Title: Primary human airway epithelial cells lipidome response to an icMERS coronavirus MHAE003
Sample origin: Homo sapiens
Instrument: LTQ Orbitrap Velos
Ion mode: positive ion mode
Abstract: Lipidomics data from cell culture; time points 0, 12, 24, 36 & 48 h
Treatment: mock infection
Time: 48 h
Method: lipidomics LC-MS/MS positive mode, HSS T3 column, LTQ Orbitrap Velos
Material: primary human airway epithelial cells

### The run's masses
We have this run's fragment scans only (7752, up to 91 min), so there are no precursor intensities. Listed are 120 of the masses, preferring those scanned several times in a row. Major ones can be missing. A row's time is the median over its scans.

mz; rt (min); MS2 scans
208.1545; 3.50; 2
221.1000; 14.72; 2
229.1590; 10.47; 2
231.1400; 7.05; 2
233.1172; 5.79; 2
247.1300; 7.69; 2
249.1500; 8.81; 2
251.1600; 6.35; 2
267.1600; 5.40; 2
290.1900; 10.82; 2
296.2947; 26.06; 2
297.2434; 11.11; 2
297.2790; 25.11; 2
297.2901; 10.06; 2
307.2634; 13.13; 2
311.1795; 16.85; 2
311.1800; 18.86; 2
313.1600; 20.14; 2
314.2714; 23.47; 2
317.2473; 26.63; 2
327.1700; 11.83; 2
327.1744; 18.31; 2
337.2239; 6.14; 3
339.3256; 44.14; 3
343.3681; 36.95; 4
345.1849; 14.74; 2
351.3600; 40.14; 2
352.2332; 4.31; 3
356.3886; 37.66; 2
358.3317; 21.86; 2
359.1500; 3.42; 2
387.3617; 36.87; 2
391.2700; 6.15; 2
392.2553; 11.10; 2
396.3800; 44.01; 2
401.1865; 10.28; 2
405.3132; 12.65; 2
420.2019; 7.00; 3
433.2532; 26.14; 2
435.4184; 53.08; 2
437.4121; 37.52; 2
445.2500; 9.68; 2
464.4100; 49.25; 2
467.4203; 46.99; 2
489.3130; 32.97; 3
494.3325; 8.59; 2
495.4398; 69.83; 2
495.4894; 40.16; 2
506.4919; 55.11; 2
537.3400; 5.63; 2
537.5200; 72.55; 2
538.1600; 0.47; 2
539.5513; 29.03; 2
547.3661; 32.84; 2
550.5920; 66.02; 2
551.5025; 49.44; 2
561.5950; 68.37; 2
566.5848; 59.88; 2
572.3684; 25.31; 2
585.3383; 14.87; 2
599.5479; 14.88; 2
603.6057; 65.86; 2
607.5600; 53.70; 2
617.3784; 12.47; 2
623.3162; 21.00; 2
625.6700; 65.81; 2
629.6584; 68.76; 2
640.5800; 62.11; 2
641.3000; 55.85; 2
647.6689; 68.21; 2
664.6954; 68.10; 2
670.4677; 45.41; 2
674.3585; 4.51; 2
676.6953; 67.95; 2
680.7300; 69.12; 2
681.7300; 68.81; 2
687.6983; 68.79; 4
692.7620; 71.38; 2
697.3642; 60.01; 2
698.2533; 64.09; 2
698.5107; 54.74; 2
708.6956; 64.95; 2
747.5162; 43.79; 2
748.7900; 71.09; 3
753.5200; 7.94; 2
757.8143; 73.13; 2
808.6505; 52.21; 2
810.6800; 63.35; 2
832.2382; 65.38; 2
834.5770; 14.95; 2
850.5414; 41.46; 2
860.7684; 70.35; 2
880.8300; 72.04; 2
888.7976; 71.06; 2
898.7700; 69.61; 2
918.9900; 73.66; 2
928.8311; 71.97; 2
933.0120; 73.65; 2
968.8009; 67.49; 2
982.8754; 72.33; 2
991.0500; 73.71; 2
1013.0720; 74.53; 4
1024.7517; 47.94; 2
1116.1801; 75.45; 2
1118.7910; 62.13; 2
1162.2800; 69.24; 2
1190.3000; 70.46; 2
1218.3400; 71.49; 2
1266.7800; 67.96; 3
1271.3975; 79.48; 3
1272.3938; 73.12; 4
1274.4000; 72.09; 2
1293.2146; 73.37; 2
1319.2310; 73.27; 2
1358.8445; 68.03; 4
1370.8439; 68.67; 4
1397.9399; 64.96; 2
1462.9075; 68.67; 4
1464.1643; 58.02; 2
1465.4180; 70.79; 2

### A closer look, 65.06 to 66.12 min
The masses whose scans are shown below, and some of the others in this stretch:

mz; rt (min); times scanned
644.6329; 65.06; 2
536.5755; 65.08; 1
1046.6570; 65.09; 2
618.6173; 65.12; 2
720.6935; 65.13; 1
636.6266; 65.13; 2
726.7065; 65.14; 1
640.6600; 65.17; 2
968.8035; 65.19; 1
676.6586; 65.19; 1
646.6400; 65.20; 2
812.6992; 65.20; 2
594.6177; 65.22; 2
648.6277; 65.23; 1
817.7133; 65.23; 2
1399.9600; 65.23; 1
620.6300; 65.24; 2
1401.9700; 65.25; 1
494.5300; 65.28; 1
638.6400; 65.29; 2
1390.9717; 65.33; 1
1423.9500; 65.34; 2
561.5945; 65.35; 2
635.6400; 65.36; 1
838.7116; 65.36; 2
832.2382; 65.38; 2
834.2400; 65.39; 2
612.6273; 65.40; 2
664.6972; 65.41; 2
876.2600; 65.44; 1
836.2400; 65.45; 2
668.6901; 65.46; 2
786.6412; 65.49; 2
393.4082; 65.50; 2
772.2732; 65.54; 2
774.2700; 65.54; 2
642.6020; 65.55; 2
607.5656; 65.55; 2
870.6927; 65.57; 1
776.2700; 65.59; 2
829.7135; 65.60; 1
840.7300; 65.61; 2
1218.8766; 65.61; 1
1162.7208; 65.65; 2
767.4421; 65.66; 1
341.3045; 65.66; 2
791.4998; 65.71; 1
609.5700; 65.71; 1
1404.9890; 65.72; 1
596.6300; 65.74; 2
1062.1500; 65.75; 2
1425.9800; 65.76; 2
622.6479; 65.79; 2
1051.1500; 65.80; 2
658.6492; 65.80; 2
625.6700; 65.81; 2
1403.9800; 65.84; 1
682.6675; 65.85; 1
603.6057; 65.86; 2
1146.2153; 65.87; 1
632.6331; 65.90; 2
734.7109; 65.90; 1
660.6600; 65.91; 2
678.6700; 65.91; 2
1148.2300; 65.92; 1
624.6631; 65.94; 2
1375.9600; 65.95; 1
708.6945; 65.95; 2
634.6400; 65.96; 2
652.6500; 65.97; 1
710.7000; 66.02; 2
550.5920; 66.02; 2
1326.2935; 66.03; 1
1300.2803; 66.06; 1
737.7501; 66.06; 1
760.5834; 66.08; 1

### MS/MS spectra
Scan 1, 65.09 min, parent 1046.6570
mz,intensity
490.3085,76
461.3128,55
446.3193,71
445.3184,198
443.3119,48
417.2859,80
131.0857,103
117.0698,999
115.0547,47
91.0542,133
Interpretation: Low-mass fragments fit 131.0857 C10H11+, 117.0698 C9H9+, 91.0542 C7H7+.

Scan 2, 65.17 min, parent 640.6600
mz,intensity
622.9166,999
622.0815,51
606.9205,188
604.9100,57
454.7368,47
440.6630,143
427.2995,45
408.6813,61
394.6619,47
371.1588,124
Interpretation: Ion formula probably C41H86NO3+. This scan alone may not settle the call. Much of the strong signal is not assigned to this ion.

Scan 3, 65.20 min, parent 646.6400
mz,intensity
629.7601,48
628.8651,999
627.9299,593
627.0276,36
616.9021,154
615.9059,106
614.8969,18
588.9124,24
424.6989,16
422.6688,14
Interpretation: Likely inorganic or metal-containing ion. Confidence 0.80.

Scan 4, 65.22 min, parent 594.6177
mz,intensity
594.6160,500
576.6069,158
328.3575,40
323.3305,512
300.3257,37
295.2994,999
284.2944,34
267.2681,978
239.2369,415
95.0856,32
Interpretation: Likely formula C39H79NO2 ([M+H]+, ion C39H80NO2+). This scan alone may not settle the call. Confidence 0.76.
Peak assignments:
239.2369: C16H31O+
267.2681: C18H35O+
295.2994: C20H39O+
323.3305: C22H43O+
576.6069: C39H78NO+ (H2O lost)
594.6160: C39H80NO2+ (precursor)

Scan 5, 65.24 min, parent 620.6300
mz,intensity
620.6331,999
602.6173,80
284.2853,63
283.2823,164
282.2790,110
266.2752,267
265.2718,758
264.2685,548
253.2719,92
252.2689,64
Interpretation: Likely inorganic or metal-containing ion. This scan alone may not settle the call. Confidence 0.78.

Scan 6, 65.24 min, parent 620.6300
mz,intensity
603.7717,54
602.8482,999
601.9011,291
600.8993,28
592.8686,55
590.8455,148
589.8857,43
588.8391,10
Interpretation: Likely inorganic or metal-containing ion. This scan alone may not settle the call. Confidence 0.78.

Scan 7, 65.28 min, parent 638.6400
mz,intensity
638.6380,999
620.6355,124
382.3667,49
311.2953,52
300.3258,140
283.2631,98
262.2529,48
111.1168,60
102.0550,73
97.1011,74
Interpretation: Low-mass fragments fit 111.1168 C8H15+, 102.0550 C4H8NO2+, 97.1011 C7H13+. Tentative formulas, best first: C41H84NO3+, score 0.38.

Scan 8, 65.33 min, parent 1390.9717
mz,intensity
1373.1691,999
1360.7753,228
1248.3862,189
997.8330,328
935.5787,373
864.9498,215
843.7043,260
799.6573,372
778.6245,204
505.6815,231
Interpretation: Ion formula probably C75H142NO17P2+. Another ion of the same compound would help confirm this. Much of the strong signal is not assigned to this ion.

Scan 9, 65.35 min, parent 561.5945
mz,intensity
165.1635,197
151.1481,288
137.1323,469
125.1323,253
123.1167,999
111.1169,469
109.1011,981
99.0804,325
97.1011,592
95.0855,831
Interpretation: Low-mass fragments fit 165.1635 C12H21+, 151.1481 C11H19+, 137.1323 C10H17+, 125.1323 C9H17+, 123.1167 C9H15+, 111.1169 C8H15+, 109.1011 C8H13+, 97.1011 C7H13+, 95.0855 C7H11+. Tentative formulas, best first: C39H77O+, score 0.38.

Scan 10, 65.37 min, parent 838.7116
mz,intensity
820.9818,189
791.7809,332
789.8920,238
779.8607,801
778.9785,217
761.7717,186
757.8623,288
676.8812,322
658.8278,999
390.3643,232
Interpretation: Composition C50H96NO8+; not identified further. This scan alone may not settle the call. Much of the strong signal is not assigned to this ion.

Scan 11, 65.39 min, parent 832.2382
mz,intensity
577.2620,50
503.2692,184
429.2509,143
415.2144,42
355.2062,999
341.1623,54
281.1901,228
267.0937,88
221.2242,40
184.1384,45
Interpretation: Likely siloxane background ion. This scan alone may not settle the call. Confidence 0.93.

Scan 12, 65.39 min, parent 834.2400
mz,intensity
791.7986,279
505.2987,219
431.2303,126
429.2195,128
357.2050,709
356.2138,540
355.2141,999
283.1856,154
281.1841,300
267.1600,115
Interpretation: Likely siloxane background ion. This scan alone may not settle the call. Confidence 0.93.

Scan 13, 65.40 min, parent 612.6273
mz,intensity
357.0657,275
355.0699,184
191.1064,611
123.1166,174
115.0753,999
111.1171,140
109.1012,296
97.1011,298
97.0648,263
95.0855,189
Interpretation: Low-mass fragments fit 123.1166 C9H15+, 111.1171 C8H15+, 109.1012 C8H13+, 97.1011 C7H13+, 95.0855 C7H11+. Tentative formulas, best first: C39H82NO3+, score 0.42.

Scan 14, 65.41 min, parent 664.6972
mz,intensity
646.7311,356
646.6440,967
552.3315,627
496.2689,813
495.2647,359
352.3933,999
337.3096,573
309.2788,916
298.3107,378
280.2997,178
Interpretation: No confident match or formula.

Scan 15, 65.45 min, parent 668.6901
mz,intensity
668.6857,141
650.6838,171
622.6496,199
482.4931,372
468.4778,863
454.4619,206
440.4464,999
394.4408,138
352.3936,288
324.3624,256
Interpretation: Ion formula probably C43H90NO3+. Confidence 0.63.
Peak assignments:
324.3624: C22H46N+
352.3936: C24H50N+
394.4408: C27H56N+
440.4464: C28H58NO2+
454.4619: C29H60NO2+
468.4778: C30H62NO2+
482.4931: C31H64NO2+ (C12H26O lost)
622.6496: C41H84NO2+ (C2H6O lost)
650.6838: C43H88NO2+ (H2O lost)
668.6857: C43H90NO3+ (precursor)

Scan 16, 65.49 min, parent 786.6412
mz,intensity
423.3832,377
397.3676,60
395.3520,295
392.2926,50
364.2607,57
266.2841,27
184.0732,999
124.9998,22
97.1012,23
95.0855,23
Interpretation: A weak lead: PE O-40:2, C45H88NO7P, [M+H]+. Confidence 0.53.
Peak assignments:
184.0732: C5H15NO4P+
364.2607: C18H39NO4P+
395.3520: C25H47O3+
397.3676: C25H49O3+
423.3832: C27H51O3+

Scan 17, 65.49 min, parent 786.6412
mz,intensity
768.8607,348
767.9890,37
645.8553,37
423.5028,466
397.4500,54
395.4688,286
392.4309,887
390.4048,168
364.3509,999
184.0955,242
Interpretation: Composition C45H89NO7P+; not identified further. This scan alone may not settle the call. Much of the strong signal is not assigned to this ion.

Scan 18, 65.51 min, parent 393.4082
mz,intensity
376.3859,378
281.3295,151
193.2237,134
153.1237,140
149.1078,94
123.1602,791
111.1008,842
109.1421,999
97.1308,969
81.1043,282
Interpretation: Composition C27H53O+; not identified further. This scan alone may not settle the call. Much of the strong signal is not assigned to this ion.

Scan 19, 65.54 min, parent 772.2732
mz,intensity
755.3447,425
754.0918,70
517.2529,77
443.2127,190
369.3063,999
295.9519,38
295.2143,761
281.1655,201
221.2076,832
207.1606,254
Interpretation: Likely siloxane background ion. This scan alone may not settle the call. Confidence 0.93.

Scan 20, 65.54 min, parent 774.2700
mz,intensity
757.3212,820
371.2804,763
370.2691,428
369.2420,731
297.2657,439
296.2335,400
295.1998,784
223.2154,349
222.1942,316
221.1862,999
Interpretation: Likely siloxane background ion. This scan alone may not settle the call. Confidence 0.93.

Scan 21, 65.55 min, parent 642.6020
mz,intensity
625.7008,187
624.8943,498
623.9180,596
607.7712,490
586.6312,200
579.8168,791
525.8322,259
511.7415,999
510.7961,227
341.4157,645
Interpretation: Ion formula probably C39H80NO5+. Much of the strong signal is not assigned to this ion.

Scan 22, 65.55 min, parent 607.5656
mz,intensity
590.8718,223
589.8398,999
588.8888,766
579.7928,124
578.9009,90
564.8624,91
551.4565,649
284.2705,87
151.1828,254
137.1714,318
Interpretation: Composition C39H75O4+; not identified further. This scan alone may not settle the call.

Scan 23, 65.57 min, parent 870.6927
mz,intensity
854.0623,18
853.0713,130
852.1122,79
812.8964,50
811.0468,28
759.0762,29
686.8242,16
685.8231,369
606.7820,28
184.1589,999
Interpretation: Ion formula probably C50H97NO8P+. This scan alone may not settle the call. Much of the strong signal is not assigned to this ion.

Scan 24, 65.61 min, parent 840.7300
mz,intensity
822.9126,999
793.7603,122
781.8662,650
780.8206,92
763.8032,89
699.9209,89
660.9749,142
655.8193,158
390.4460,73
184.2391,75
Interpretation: Ion formula probably C50H98NO8+. This scan alone may not settle the call. Much of the strong signal is not assigned to this ion.

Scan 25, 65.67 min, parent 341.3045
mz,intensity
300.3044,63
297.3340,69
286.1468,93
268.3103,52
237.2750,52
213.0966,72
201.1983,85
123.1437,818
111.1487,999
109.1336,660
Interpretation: Composition C21H41O3+; not identified further. This scan alone may not settle the call. Much of the strong signal is not assigned to this ion.

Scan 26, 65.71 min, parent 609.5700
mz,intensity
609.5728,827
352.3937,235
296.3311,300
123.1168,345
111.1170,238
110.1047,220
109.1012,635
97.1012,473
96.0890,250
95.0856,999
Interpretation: Low-mass fragments fit 123.1168 C9H15+, 111.1170 C8H15+, 109.1012 C8H13+, 97.1012 C7H13+, 95.0856 C7H11+.

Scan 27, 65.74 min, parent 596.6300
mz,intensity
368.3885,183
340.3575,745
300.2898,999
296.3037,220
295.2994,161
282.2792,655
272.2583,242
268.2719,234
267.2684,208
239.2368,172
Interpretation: Tentative formulas, best first: C39H82NO2+, score 0.23.

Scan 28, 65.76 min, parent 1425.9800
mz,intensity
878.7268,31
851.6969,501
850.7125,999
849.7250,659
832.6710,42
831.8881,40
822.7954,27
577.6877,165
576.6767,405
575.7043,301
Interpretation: Ion formula probably C77H144NaO17P2+. This scan alone may not settle the call. Much of the strong signal is not assigned to this ion.

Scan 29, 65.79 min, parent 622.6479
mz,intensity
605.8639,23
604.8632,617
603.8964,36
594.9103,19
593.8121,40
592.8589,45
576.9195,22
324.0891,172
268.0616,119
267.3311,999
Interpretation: Ion formula probably C41H84NO2+. This scan alone may not settle the call.

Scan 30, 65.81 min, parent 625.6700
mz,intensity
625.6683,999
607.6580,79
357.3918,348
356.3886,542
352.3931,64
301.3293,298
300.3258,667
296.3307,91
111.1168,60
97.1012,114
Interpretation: Neutral losses: H2O to 607.6580. Low-mass fragments fit 111.1168 C8H15+, 97.1012 C7H13+.

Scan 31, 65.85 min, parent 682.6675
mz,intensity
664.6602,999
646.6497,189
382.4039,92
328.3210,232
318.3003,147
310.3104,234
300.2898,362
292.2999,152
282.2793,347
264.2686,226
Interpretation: Likely formula C43H87NO4 ([M+H]+, ion C43H88NO4+). Confidence 0.96. Likely class: Sphingolipids.
Peak assignments:
264.2686: C18H34N+
282.2793: C18H36NO+
292.2999: C20H38N+
300.2898: C18H38NO2+
310.3104: C20H40NO+
318.3003: C18H40NO3+
328.3210: C20H42NO2+
382.4039: C25H52NO+
646.6497: C43H84NO2+ (2 H2O lost)
664.6602: C43H86NO3+ (H2O lost)

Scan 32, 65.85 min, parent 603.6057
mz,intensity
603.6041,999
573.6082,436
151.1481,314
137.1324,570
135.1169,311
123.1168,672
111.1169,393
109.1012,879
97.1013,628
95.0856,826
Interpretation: Level 4: C41H79O2+.
Peak assignments:
95.0856: C7H11+
97.1013: C7H13+
109.1012: C8H13+
111.1169: C8H15+
123.1168: C9H15+
135.1169: C10H15+
137.1324: C10H17+
151.1481: C11H19+
603.6041: C41H79O2+ (precursor)

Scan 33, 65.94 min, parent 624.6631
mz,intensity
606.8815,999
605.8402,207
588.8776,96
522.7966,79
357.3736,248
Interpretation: Ion formula probably C41H86NO2+.

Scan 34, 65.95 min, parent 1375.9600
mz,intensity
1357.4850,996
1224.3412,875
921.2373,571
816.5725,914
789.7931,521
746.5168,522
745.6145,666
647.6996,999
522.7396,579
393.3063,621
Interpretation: Ion formula probably C73H142NaO17P2+. Much of the strong signal is not assigned to this ion.

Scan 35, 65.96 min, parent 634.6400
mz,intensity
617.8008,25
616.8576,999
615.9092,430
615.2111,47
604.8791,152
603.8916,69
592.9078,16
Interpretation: Ion formula probably C42H82NO2+. What was isolated is the M+2 isotope of that ion.

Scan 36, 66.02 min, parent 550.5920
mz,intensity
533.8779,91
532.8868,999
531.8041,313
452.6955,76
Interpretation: Ion formula probably C37H76NO+.

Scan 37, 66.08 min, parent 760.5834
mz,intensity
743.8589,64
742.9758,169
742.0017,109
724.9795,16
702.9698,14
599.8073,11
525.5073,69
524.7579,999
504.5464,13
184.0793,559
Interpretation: Ion formula probably C42H83NO8P+. This scan alone may not settle the call. Much of the strong signal is not assigned to this ion.

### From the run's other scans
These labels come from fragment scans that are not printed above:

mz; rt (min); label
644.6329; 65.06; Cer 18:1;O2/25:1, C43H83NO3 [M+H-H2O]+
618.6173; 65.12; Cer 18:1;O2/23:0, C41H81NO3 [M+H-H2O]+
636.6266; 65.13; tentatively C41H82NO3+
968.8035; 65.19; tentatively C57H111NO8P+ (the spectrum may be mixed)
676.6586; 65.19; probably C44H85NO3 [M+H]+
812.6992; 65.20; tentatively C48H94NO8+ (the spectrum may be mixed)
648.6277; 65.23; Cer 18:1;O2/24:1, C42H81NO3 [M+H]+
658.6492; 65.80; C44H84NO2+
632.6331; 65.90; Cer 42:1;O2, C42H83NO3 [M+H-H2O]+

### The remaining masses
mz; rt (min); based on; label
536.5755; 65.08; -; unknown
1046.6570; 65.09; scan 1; unknown
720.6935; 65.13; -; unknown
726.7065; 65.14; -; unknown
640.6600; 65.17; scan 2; tentatively C41H86NO3+ (the spectrum may be mixed)
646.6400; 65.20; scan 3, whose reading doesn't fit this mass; unknown
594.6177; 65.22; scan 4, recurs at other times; probably C39H79NO2 [M+H]+ (perhaps background, or a peak's tail)
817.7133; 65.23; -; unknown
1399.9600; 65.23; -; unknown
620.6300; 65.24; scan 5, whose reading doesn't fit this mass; unknown
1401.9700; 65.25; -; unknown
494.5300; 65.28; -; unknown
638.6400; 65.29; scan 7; unknown
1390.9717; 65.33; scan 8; tentatively C75H142NO17P2+ (the spectrum may be mixed)
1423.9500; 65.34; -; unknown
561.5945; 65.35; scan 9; unknown
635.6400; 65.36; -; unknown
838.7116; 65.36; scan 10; probably C50H96NO8+ (the spectrum may be mixed)
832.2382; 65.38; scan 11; probably a siloxane background ion
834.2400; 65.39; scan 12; probably a siloxane background ion
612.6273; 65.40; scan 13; unknown
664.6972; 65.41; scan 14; unknown
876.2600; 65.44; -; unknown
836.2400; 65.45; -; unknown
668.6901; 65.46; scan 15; tentatively C43H90NO3+
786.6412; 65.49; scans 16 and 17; tentatively PE O-40:2, C45H88NO7P [M+H]+
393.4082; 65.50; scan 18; probably C27H53O+ (the spectrum may be mixed)
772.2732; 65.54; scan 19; probably a siloxane background ion
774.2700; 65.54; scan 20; probably a siloxane background ion
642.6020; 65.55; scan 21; tentatively C39H80NO5+ (the spectrum may be mixed)
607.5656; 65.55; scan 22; probably C39H75O4+
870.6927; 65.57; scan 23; tentatively C50H97NO8P+ (the spectrum may be mixed)
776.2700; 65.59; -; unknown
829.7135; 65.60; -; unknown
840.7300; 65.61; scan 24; tentatively C50H98NO8+ (the spectrum may be mixed)
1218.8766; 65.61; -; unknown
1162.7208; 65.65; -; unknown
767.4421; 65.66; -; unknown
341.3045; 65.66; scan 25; probably C21H41O3+ (the spectrum may be mixed)
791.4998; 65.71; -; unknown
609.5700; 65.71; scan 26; unknown
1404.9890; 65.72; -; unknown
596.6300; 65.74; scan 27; unknown
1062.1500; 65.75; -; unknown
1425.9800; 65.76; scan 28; tentatively C77H144NaO17P2+ (the spectrum may be mixed)
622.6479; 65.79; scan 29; tentatively C41H84NO2+
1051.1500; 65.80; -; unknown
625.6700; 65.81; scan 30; unknown
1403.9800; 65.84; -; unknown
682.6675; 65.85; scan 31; probably C43H87NO4 [M+H]+
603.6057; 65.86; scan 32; C41H79O2+
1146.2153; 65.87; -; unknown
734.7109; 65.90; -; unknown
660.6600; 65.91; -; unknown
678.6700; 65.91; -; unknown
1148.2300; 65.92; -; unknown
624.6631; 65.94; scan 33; tentatively C41H86NO2+
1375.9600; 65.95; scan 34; tentatively C73H142NaO17P2+ (the spectrum may be mixed)
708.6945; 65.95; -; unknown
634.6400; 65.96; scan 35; perhaps an isotope peak of C42H82NO2+
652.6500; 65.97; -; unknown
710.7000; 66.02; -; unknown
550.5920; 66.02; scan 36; tentatively C37H76NO+
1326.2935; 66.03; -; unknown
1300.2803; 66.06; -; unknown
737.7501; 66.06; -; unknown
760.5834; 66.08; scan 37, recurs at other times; tentatively C42H83NO8P+ (the spectrum may be mixed) (perhaps background, or a peak's tail)